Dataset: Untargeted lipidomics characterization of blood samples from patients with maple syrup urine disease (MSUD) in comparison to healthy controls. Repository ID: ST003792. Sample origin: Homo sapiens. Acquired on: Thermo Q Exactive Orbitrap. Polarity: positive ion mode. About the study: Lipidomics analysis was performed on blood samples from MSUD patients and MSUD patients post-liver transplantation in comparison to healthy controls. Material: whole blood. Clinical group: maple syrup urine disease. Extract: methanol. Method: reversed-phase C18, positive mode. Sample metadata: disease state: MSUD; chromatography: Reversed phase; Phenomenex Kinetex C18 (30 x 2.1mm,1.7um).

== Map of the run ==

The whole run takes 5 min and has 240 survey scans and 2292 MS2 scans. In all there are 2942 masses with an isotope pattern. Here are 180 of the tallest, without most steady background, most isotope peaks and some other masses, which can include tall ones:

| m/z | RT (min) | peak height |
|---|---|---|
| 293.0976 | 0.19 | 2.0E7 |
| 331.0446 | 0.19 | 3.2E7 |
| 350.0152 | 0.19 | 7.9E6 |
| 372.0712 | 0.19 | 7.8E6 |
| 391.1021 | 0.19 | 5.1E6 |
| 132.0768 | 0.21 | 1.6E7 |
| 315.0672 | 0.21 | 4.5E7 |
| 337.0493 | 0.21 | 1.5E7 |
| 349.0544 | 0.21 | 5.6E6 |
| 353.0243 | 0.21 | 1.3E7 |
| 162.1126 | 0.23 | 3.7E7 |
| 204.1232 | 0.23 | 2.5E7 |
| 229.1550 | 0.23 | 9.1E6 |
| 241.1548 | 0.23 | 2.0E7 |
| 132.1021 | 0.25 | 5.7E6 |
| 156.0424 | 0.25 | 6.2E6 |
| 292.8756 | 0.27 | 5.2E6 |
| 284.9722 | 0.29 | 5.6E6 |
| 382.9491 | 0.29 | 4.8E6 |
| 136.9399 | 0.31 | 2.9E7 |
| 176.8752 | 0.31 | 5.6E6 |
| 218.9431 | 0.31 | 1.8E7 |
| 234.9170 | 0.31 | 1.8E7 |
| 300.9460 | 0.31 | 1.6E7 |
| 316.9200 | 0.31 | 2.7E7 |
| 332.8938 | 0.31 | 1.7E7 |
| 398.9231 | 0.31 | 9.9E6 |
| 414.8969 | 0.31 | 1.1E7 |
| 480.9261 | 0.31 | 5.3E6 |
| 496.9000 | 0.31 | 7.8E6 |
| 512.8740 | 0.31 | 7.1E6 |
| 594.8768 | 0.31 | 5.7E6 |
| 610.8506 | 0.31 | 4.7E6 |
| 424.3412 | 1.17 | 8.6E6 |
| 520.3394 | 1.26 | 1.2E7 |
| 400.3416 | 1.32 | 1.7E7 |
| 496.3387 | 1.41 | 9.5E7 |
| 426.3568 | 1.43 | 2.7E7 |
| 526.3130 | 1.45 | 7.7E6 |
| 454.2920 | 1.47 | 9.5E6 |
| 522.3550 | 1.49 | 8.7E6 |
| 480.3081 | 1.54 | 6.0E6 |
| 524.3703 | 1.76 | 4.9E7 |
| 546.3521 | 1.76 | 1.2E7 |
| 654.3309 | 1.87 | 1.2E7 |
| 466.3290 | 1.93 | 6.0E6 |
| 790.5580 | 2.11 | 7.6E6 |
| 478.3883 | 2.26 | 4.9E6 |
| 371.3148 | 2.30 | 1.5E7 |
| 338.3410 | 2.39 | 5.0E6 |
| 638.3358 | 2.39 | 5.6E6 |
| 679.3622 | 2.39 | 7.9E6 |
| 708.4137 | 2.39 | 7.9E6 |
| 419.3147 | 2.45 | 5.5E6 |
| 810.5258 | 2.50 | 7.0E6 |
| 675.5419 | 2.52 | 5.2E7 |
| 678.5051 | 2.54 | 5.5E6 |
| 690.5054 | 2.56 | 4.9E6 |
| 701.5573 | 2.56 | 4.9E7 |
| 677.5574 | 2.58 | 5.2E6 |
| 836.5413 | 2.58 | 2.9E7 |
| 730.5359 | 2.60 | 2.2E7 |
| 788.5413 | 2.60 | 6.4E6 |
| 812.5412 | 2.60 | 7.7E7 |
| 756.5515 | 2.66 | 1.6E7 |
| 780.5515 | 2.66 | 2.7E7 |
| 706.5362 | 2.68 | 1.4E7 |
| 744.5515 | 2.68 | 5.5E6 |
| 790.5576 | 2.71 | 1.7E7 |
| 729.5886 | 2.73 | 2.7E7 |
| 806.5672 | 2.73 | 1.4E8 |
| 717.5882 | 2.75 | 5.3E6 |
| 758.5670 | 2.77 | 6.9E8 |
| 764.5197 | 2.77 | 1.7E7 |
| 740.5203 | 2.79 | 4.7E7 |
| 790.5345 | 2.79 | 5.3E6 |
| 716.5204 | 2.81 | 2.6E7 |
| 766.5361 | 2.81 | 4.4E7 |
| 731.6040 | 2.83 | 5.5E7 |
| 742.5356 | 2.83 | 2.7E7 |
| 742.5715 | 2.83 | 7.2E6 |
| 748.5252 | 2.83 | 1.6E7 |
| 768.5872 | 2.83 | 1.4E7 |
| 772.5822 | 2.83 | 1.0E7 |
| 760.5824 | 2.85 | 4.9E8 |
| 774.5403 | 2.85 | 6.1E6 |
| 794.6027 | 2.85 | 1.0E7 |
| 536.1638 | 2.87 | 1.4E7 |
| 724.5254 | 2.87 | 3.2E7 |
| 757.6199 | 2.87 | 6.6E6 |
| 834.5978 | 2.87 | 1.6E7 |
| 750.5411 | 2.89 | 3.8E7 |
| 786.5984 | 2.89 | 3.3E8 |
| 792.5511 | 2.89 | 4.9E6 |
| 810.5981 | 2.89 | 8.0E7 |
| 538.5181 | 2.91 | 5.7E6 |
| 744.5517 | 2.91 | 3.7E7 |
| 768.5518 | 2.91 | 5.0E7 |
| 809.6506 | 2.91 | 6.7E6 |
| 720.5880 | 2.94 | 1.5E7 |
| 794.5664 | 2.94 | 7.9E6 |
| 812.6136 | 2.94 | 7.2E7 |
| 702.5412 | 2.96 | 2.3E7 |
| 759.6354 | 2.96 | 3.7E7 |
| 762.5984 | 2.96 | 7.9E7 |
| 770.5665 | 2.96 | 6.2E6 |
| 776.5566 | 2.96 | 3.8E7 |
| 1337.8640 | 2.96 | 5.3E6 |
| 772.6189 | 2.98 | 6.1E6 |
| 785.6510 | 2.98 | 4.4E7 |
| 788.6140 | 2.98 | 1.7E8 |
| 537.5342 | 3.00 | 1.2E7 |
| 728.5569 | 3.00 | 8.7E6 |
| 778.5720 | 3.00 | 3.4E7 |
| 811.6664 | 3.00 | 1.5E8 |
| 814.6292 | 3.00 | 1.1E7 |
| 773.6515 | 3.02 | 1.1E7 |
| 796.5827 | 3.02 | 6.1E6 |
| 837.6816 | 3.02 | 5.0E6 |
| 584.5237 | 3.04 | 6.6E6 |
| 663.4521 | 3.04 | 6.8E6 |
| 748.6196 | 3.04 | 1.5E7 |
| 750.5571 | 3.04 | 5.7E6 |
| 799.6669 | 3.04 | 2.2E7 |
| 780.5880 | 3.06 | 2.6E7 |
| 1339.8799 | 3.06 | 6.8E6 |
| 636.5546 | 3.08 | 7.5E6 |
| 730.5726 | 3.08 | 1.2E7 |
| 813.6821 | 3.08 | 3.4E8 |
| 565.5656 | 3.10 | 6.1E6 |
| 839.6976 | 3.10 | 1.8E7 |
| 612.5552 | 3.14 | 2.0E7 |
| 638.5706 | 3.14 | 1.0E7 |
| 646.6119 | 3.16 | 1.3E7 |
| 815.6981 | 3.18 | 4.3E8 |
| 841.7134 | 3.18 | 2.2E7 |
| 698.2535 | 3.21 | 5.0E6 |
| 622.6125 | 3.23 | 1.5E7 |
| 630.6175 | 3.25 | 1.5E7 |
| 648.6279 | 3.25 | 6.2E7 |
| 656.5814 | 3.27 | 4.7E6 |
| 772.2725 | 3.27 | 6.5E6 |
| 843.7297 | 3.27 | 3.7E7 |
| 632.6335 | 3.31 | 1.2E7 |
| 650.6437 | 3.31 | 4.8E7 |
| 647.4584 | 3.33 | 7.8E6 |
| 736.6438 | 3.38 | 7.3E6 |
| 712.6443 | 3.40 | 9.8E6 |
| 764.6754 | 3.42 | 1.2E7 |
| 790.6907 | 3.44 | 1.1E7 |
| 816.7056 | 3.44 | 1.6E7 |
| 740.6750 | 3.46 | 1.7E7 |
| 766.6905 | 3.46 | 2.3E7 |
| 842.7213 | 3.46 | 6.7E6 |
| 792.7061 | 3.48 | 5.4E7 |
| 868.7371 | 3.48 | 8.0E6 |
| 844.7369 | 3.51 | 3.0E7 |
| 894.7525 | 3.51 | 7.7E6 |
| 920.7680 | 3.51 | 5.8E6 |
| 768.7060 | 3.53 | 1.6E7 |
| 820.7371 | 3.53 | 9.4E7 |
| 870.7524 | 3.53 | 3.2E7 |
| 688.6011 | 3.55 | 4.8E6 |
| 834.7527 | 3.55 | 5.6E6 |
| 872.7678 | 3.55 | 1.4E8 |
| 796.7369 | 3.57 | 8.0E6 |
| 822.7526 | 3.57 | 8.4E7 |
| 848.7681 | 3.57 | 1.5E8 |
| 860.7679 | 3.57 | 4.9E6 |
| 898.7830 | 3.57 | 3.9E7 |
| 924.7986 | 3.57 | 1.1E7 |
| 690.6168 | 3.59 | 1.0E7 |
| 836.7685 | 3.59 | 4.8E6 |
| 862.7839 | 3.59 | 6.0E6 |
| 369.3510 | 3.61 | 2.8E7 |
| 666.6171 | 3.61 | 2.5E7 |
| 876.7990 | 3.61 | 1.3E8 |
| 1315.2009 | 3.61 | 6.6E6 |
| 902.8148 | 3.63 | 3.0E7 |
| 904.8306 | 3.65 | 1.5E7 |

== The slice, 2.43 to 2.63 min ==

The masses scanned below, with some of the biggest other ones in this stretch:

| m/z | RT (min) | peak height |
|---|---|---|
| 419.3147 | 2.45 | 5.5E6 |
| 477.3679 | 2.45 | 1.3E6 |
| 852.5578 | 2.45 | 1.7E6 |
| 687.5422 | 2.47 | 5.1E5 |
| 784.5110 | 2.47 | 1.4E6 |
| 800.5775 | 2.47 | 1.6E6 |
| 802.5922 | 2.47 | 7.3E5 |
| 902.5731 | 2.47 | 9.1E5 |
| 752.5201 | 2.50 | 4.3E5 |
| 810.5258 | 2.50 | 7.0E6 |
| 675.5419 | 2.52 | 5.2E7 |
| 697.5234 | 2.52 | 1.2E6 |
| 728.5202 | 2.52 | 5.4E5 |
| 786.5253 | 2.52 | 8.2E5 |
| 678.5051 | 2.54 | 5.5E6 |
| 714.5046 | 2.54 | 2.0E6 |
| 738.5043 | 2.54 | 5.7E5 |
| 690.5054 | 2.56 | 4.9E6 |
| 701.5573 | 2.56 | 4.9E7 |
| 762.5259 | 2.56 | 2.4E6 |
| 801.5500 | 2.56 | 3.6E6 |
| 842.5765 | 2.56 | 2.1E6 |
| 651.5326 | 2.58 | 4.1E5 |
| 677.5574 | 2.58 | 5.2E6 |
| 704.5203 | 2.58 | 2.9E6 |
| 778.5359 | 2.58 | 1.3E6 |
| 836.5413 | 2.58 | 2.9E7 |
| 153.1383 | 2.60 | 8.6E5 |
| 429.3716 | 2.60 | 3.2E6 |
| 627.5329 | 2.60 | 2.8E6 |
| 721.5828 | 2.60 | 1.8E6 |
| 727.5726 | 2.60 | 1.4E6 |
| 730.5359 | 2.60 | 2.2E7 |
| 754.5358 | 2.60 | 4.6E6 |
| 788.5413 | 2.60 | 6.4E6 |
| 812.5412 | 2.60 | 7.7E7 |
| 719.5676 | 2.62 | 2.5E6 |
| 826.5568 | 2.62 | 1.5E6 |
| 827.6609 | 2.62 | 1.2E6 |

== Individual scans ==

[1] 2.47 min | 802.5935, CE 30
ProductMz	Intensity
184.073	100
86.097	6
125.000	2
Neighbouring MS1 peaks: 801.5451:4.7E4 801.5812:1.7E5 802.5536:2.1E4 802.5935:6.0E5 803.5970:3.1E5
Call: [M+H]+ of PC 36:2;O, C44H84NO9P.
Annotated peaks:
184.073 C5H15NO4P+
86.097 C5H12N+

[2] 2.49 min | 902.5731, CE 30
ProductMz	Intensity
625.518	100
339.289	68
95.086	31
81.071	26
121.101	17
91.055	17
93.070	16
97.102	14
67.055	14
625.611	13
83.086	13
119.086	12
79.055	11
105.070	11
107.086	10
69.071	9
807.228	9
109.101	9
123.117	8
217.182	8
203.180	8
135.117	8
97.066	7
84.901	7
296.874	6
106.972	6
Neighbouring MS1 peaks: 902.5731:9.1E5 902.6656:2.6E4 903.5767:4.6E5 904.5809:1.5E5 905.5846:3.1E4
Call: Level 3: PI 38:5 | C47H81O13P | [M+NH4]+.
Annotated peaks:
625.518 C34H74O7P+
203.180 C15H23+
135.117 C10H15+
123.117 C9H15+
121.101 C9H13+
119.086 C9H11+
109.101 C8H13+
107.086 C8H11+
105.070 C8H9+
97.102 C7H13+
97.066 C6H9O+
95.086 C7H11+
93.070 C7H9+
91.055 C7H7+
83.086 C6H11+
81.071 C6H9+
79.055 C6H7+
69.071 C5H9+
67.055 C5H7+

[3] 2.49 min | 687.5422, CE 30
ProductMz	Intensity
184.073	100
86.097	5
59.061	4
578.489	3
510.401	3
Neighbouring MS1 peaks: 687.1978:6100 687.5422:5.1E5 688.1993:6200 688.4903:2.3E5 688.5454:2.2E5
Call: [M+H]+ of SM 33:2;O2, C38H75N2O6P (rule-based lipid annotation). Only the total of carbons and double bonds is known.
Annotated peaks:
184.073 C5H15NO4P+
86.097 C5H12N+

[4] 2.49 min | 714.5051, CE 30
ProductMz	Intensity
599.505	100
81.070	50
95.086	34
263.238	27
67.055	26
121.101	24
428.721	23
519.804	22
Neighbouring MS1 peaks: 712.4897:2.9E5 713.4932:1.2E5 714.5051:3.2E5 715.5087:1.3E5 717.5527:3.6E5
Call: Composition C39H73NO8P+; not identified further. Class: Glycerophospholipids.
Annotated peaks:
263.238 C18H31O+
121.101 C9H13+
95.086 C7H11+
81.070 C6H9+
67.055 C5H7+

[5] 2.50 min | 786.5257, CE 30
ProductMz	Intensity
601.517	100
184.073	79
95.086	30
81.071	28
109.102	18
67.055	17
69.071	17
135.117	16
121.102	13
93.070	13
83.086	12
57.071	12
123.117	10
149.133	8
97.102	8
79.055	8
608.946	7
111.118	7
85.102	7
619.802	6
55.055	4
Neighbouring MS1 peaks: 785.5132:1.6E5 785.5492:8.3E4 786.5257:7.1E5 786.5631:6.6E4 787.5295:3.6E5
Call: Composition C42H77NO10P+; not identified further. Class: Glycerophospholipids.
Annotated peaks:
149.133 C11H17+
135.117 C10H15+
123.117 C9H15+
121.102 C9H13+
111.118 C8H15+
109.102 C8H13+
97.102 C7H13+
95.086 C7H11+
93.070 C7H9+
85.102 C6H13+
83.086 C6H11+
81.071 C6H9+
79.055 C6H7+
69.071 C5H9+
67.055 C5H7+
57.071 C4H9+
55.055 C4H7+

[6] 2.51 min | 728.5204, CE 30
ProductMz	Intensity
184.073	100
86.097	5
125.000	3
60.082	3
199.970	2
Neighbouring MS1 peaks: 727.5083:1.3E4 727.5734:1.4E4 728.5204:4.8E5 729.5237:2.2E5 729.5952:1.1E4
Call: Lipid: PC 32:3 (C40H74NO8P, [M+H]+).
Annotated peaks:
184.073 C5H15NO4P+
86.097 C5H12N+

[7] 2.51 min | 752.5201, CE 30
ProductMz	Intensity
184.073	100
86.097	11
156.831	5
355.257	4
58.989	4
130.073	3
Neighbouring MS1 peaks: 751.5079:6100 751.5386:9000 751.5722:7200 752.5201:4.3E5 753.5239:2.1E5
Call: [M+H]+ of PC 34:5, C42H74NO8P (rule-based lipid annotation). Only the total of carbons and double bonds is known.
Annotated peaks:
86.097 C5H12N+

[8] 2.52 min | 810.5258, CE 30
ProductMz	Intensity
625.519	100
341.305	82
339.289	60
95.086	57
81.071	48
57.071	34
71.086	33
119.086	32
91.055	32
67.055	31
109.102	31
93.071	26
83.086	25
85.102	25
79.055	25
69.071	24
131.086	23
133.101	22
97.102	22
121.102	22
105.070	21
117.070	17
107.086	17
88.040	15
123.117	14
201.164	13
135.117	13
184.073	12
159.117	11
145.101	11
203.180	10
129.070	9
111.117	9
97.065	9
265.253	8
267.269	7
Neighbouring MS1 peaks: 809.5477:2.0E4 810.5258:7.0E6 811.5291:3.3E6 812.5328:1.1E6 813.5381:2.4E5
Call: phosphatidylserine; PS 38:5; C44H76NO10P; [M+H]+.
Annotated peaks:
267.269 C18H35O+
265.253 C18H33O+
203.180 C15H23+
201.164 C15H21+
159.117 C12H15+
145.101 C11H13+
135.117 C10H15+
133.101 C10H13+
131.086 C10H11+
129.070 C10H9+
123.117 C9H15+
121.102 C9H13+
119.086 C9H11+
117.070 C9H9+
111.117 C8H15+
109.102 C8H13+
107.086 C8H11+
105.070 C8H9+
97.102 C7H13+
97.065 C6H9O+
95.086 C7H11+
93.071 C7H9+
91.055 C7H7+
88.040 C3H6NO2+
85.102 C6H13+
83.086 C6H11+
81.071 C6H9+
79.055 C6H7+
71.086 C5H11+
69.071 C5H9+
67.055 C5H7+
57.071 C4H9+

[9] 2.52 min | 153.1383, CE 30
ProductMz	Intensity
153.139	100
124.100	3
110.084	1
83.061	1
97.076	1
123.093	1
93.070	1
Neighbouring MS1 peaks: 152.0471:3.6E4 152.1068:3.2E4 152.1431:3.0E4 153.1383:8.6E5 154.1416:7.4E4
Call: Composition C9H17N2+; not identified further.
Annotated peaks:
153.139 C9H17N2+ precursor
123.093 C7H11N2+ (loss of C2H6)
97.076 C5H9N2+ (loss of C4H8)
93.070 C7H9+ (loss of C2H8N2)
83.061 C4H7N2+ (loss of C5H10)

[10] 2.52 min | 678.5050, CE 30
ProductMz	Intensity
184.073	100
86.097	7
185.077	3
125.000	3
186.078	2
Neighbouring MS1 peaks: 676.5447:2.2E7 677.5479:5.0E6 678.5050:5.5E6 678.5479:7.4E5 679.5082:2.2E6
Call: Lipid: PC 28:0 (C36H72NO8P, [M+H]+).
Annotated peaks:
184.073 C5H15NO4P+
86.097 C5H12N+

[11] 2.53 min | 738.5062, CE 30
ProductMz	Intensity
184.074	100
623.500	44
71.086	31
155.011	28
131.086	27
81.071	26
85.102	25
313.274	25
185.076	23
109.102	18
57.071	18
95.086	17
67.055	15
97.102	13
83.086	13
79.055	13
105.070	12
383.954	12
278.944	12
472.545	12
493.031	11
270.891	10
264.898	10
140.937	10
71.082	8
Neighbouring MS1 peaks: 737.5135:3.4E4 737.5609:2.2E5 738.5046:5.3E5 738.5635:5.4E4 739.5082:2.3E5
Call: Tentative composition C41H73NO8P+. Class: Glycerophospholipids.
Annotated peaks:
184.074 C5H15NO4P+
155.011 C3H8O5P+
131.086 C10H11+
109.102 C8H13+
105.070 C8H9+
97.102 C7H13+
95.086 C7H11+
85.102 C6H13+
83.086 C6H11+
81.071 C6H9+
79.055 C6H7+
71.086 C5H11+
67.055 C5H7+
57.071 C4H9+

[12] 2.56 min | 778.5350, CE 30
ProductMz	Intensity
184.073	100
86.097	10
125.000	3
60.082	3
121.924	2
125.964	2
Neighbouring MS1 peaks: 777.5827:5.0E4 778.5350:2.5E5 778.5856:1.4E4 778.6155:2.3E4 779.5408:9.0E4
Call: Composition C42H78NNaO8P+; not identified further. Class: Glycerophospholipids. This ion alone may not settle the call.
Annotated peaks:
86.097 C5H12N+

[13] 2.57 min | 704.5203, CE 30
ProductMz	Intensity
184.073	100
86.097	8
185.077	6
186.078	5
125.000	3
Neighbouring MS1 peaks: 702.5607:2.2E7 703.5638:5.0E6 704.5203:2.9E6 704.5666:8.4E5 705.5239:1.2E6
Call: Fragments are those of a phosphatidylcholine. Mass fits PC 30:1, C38H74NO8P, as [M+H]+. Only the total of carbons and double bonds is known.
Annotated peaks:
184.073 C5H15NO4P+
86.097 C5H12N+

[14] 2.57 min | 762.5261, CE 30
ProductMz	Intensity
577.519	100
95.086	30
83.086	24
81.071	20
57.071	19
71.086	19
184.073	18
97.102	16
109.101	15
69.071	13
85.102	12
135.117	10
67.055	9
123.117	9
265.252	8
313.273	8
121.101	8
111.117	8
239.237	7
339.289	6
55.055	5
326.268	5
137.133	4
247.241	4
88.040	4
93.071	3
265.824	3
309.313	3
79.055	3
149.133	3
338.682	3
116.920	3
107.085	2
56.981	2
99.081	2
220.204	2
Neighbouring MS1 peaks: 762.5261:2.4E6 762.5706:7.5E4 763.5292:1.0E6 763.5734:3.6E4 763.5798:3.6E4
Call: PS 34:1, C40H76NO10P, [M+H]+; phosphatidylserine by its class-specific fragments.
Annotated peaks:
239.237 C16H31O+
137.133 C10H17+
135.117 C10H15+
123.117 C9H15+
121.101 C9H13+
111.117 C8H15+
109.101 C8H13+
97.102 C7H13+
95.086 C7H11+
85.102 C6H13+
83.086 C6H11+
81.071 C6H9+
71.086 C5H11+
69.071 C5H9+
67.055 C5H7+
57.071 C4H9+
55.055 C4H7+

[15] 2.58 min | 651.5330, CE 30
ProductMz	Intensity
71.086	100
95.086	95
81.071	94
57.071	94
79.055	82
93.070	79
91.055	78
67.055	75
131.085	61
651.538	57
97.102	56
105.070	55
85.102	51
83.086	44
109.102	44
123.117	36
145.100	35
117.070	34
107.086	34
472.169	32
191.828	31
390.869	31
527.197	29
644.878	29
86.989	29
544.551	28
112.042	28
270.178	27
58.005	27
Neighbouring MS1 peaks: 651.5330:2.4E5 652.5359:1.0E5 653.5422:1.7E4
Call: Tentative composition C43H71O4+.
Annotated peaks:
651.538 C43H71O4+ precursor
131.085 C10H11+
123.117 C9H15+
117.070 C9H9+
109.102 C8H13+
107.086 C8H11+
105.070 C8H9+
97.102 C7H13+
95.086 C7H11+
93.070 C7H9+
91.055 C7H7+
85.102 C6H13+
83.086 C6H11+
81.071 C6H9+
79.055 C6H7+
71.086 C5H11+
67.055 C5H7+
57.071 C4H9+

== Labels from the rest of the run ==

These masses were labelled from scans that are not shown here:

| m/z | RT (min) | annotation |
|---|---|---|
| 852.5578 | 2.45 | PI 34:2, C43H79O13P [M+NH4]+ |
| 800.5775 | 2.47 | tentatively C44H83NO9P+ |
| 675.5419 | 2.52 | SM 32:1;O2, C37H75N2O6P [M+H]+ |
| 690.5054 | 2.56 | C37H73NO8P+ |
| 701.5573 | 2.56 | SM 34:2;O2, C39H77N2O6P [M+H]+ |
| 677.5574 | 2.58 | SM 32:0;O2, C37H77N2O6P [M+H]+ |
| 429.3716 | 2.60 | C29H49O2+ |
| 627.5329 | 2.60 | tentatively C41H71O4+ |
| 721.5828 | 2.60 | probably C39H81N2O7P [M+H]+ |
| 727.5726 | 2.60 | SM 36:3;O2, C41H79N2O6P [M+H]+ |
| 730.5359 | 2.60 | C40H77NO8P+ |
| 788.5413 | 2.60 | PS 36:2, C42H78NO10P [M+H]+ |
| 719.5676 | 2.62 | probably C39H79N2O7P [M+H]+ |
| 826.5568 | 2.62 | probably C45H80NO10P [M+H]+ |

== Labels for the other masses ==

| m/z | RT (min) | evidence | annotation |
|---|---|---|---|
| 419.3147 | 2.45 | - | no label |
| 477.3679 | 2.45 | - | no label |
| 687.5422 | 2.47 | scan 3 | SM 33:2;O2, C38H75N2O6P [M+H]+ |
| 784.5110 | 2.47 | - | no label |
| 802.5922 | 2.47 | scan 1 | PC 36:2;O, C44H84NO9P [M+H]+ |
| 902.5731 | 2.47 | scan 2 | PI 38:5, C47H81O13P [M+NH4]+ |
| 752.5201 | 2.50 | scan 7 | PC 34:5, C42H74NO8P [M+H]+ |
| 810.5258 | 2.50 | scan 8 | PS 38:5, C44H76NO10P [M+H]+ |
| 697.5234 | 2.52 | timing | probably [M+Na]+ of the molecule that gives 675.5419 (SM 32:1;O2) |
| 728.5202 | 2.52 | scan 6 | PC 32:3, C40H74NO8P [M+H]+ |
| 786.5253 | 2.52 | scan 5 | C42H77NO10P+ |
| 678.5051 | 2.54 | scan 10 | PC 28:0, C36H72NO8P [M+H]+ |
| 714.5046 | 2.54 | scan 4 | C39H73NO8P+ |
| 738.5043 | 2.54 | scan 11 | tentatively C41H73NO8P+ |
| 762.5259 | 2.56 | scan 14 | PS 34:1, C40H76NO10P [M+H]+ |
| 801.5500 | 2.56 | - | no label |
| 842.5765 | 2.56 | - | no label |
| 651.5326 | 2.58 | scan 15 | tentatively C43H71O4+ |
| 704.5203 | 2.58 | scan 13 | PC 30:1, C38H74NO8P [M+H]+ |
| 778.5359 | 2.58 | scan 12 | probably C42H78NNaO8P+ |
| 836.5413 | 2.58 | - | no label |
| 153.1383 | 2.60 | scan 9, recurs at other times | C9H17N2+ (perhaps background, or a peak's tail) |
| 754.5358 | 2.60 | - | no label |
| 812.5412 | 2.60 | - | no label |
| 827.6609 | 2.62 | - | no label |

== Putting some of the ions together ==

- At 2.52 min, 2 masses probably come from one molecule, SM 32:1;O2 (C37H75N2O6P): 675.5419 [M+H]+ and 697.5234 [M+Na]+.